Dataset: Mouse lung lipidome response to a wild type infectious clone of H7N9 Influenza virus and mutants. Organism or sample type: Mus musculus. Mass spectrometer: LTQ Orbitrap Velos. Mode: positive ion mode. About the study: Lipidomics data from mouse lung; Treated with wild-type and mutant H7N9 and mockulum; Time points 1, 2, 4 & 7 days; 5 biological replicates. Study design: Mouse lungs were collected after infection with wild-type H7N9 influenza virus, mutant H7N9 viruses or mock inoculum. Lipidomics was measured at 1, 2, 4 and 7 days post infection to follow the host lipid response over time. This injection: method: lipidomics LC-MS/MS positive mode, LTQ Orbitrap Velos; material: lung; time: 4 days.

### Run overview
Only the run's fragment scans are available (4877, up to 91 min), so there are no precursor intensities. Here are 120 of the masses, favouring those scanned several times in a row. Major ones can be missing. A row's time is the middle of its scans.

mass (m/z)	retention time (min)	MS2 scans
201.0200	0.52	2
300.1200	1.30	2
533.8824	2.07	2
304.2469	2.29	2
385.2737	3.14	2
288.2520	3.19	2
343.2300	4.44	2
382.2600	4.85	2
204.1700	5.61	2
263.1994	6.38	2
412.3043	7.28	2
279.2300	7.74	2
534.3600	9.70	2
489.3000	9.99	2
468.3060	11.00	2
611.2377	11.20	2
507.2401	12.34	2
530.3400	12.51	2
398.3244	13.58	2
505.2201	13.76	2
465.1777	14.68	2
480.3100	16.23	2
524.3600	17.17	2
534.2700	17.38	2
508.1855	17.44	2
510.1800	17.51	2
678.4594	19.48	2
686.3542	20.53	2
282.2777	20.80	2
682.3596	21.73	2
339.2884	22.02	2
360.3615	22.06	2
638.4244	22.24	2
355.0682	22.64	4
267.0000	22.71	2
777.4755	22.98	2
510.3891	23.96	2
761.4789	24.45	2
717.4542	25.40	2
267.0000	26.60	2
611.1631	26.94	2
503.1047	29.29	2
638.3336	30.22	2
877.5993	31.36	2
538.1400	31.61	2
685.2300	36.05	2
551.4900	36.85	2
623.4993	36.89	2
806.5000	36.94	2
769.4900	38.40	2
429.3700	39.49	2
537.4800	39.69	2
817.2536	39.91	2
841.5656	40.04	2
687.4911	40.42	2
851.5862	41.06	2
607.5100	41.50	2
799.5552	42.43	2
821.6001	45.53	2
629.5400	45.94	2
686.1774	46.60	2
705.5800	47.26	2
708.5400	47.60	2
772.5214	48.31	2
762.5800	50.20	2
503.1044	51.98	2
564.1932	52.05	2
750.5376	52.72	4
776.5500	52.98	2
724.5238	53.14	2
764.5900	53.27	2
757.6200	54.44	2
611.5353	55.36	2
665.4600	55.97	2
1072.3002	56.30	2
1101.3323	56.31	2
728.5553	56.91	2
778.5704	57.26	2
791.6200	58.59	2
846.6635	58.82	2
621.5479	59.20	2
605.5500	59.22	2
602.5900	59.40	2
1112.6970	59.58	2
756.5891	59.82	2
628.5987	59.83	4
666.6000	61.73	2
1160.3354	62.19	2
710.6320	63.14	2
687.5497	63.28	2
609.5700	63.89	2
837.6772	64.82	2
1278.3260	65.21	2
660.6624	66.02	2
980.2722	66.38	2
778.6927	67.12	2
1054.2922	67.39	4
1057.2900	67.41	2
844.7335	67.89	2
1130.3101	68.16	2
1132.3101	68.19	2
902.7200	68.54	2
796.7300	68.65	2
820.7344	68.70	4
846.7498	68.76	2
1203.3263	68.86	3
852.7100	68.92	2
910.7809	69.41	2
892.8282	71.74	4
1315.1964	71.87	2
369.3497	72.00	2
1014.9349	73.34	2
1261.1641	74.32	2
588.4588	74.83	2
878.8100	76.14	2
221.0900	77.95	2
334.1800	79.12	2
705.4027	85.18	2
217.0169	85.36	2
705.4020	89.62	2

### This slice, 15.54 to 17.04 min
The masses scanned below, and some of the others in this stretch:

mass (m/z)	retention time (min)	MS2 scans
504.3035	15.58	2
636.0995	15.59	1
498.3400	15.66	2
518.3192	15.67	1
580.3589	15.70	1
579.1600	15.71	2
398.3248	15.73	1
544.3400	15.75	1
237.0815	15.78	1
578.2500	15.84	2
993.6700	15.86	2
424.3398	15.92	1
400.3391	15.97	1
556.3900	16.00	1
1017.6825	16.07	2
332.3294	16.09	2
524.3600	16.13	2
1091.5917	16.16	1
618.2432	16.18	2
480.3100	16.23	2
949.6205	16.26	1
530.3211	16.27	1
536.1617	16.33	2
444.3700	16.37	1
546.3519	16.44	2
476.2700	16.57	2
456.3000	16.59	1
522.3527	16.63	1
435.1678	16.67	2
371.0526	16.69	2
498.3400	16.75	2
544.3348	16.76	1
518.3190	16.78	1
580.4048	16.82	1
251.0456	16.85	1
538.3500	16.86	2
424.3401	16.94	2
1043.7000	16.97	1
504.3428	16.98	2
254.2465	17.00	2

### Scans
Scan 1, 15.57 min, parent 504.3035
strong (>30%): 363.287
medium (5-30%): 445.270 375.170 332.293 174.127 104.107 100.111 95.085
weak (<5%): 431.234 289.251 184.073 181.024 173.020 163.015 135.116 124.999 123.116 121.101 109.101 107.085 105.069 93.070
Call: [M+H]+ of LPE 20:3, C25H46NO7P (rule-based lipid annotation).
Peak formulas, by exact mass: 445.270 C23H42O6P+ loss of C2H5NO; 363.287 C23H39O3+; 332.293 C22H38NO+; 174.127 C12H16N+; 121.101 C9H13+; 109.101 C8H13+; 107.085 C8H11+; 100.111 C6H14N+; 95.085 C7H11+

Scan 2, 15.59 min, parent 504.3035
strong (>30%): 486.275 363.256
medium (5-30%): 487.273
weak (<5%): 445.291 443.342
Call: Composition C25H47NO7P+; not identified further. A better scan would help confirm this.

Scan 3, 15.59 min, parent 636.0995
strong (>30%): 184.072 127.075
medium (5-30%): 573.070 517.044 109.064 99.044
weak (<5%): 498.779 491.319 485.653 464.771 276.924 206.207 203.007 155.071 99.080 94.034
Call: Fragments with one fitting formula: 127.075 C7H11O2+, 109.064 C7H9O+, 99.044 C5H7O2+. No formula scored well. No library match.

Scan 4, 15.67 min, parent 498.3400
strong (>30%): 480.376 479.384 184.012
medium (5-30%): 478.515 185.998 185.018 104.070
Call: Tentative composition C27H48NO7+. A better scan would help confirm this. Some main peaks are unassigned, so the spectrum may be mixed.

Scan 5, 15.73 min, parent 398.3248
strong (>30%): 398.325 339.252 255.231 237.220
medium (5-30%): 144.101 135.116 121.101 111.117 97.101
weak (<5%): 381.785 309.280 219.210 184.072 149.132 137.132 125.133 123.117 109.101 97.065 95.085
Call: Composition C23H44NO4+; not identified further. Likely class: Fatty Acyls.
Peak formulas, by exact mass: 398.325 precursor; 339.252 C20H35O4+ loss of C3H9N; 255.231 C16H31O2+; 237.220 C16H29O+; 219.210 C16H27+; 144.101 C7H14NO2+; 135.116 C10H15+; 123.117 C9H15+; 121.101 C9H13+; 111.117 C8H15+; 109.101 C8H13+; 97.101 C7H13+; 95.085 C7H11+

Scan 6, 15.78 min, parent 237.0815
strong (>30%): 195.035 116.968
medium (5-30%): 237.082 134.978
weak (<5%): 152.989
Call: Likely inorganic or metal-containing ion.

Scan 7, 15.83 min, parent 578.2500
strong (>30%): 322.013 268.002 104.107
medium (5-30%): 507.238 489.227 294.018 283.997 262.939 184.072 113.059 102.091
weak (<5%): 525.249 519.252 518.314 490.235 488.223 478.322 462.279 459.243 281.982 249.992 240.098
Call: Fragments with one fitting formula: 113.059 C6H9O2+, 104.107 C5H14NO+, 102.091 C5H12NO+. No formula scored well. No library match.

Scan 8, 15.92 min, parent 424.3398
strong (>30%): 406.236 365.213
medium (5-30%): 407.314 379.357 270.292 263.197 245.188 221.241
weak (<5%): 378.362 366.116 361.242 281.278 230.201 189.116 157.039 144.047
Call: Tentative composition C25H46NO4+. Some main peaks are unassigned, so the spectrum may be mixed.

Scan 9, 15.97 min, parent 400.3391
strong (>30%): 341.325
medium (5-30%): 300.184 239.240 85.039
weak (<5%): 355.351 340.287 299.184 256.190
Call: Tentative composition C23H46NO4+. A better scan would help confirm this.

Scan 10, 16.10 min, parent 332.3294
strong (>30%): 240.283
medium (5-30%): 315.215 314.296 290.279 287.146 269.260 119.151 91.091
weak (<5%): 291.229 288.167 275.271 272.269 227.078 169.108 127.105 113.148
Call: Tentative composition C23H42N+.

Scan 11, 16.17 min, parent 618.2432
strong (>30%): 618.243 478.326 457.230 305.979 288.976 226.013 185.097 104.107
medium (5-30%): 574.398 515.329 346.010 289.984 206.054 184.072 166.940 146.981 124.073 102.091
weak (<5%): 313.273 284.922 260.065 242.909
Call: Fragments with one fitting formula: 104.107 C5H14NO+, 102.091 C5H12NO+. Candidate ion formulas, none certain: C26H46NNaO10PS+, score 0.11. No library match.

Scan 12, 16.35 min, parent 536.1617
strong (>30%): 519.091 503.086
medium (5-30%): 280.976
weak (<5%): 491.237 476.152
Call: Likely siloxane background ion. A better scan would help confirm this.

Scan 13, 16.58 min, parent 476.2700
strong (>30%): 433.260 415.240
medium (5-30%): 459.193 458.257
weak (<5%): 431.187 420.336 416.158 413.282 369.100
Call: Composition C21H44NNaO7P+; not identified further. A better scan would help confirm this. Some main peaks are unassigned, so the spectrum may be mixed.

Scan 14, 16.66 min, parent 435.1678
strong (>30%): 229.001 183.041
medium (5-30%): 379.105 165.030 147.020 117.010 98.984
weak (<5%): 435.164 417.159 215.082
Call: Likely formula C19H32O7P2 ([M+H]+, ion C19H33O7P2+).
Ranked candidates for C19H32O7P2 [M+H]+: CC(C)(C)c1ccc(OP2OCC(CO)(COP(O)O)CO2)c(C(C)(C)C)c1 (in silico) 18%; none of these 82%
Peak formulas, by exact mass: 435.164 precursor; 379.105 C15H25O7P2+ loss of C4H8; 229.001 C5H11O6P2+; 165.030 C5H10O4P+; 147.020 C5H8O3P+; 98.984 H4O4P+

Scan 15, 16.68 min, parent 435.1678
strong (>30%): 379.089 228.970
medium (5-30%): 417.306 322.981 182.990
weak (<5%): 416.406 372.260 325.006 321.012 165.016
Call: Tentative composition C19H33O7P2+. A better scan would help confirm this.

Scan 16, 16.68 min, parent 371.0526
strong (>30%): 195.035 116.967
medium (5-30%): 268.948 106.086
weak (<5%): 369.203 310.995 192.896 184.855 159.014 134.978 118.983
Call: Likely metal adduct ion.

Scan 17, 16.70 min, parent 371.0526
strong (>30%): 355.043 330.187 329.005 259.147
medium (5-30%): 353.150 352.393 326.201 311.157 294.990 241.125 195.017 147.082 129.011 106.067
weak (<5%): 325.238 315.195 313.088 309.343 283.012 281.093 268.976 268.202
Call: Likely metal adduct ion. A better scan would help confirm this.

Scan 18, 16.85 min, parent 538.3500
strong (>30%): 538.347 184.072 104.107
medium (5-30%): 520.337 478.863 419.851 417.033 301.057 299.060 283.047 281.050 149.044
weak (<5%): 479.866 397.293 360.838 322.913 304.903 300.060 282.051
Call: Probably LPC 18:1;O, C26H52NO8P, as [M+H]+.
Peak formulas, by exact mass: 538.347 precursor; 520.337 C26H51NO7P+ loss of H2O; 397.293 C23H41O5+; 184.072 C5H15NO4P+; 149.044 C5H9O5+; 104.107 C5H14NO+

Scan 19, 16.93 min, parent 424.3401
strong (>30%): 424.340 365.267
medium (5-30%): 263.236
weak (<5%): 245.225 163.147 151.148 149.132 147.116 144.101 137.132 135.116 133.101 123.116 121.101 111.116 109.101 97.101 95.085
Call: Tentative composition C25H46NO4+. Likely class: Fatty Acyls.
Peak formulas, by exact mass: 424.340 precursor; 365.267 C22H37O4+ loss of C3H9N; 263.236 C18H31O+; 245.225 C18H29+; 144.101 C7H14NO2+; 137.132 C10H17+; 123.116 C9H15+; 109.101 C8H13+; 97.101 C7H13+; 95.085 C7H11+

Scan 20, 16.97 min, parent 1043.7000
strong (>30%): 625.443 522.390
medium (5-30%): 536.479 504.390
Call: Tentative composition C52H105N2O14P2+. This ion alone may not settle the call. Some main peaks are unassigned, so the spectrum may be mixed.

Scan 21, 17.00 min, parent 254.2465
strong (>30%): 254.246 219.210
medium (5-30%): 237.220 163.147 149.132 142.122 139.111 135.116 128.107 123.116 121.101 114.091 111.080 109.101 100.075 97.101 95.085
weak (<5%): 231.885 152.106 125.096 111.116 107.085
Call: Likely formula C16H31NO ([M+H]+, ion C16H32NO+). Likely class: Fatty Acyls.
Peak formulas, by exact mass: 254.246 precursor; 237.220 C16H29O+ loss of NH3; 219.210 C16H27+ loss of H2O + NH3; 142.122 C8H16NO+; 139.111 C9H15O+; 135.116 C10H15+; 128.107 C7H14NO+; 125.096 C8H13O+; 123.116 C9H15+; 121.101 C9H13+; 114.091 C6H12NO+; 111.116 C8H15+; 111.080 C7H11O+; 109.101 C8H13+; 107.085 C8H11+; 100.075 C5H10NO+; 97.101 C7H13+; 95.085 C7H11+

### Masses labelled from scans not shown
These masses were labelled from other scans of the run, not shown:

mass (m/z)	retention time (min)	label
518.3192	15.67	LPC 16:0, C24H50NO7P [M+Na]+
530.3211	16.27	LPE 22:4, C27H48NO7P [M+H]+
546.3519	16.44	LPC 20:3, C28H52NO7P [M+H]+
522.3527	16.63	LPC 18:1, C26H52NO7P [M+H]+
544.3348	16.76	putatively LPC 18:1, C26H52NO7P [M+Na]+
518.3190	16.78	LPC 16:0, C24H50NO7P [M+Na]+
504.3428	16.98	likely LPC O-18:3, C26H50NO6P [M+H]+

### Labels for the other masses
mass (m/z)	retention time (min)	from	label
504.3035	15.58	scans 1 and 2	LPE 20:3, C25H46NO7P [M+H]+
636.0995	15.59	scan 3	unknown
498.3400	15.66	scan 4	tentatively C27H48NO7+ (the spectrum may be mixed)
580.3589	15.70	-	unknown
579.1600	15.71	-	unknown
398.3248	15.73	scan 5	C23H44NO4+
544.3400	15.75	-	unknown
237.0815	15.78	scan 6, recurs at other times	probably an inorganic or metal-containing ion (perhaps background, or a peak's tail)
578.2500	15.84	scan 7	unknown
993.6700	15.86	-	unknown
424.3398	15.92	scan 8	tentatively C25H46NO4+ (the spectrum may be mixed)
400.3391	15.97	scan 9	tentatively C23H46NO4+
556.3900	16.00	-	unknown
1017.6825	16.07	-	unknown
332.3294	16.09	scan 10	tentatively C23H42N+
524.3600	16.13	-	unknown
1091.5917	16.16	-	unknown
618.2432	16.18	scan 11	unknown
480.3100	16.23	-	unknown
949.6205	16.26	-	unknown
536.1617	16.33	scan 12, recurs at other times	probably a siloxane background ion (perhaps background, or a peak's tail)
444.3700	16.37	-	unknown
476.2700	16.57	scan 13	probably C21H44NNaO7P+ (the spectrum may be mixed)
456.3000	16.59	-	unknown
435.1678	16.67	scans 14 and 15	probably C19H32O7P2 [M+H]+
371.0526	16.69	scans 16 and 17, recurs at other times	probably a metal adduct ion (perhaps background, or a peak's tail)
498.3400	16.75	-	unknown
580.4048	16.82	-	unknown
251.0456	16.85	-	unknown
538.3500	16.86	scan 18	likely LPC 18:1;O, C26H52NO8P [M+H]+
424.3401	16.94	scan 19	tentatively C25H46NO4+
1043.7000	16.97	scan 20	tentatively C52H105N2O14P2+ (the spectrum may be mixed)
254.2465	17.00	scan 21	probably C16H31NO [M+H]+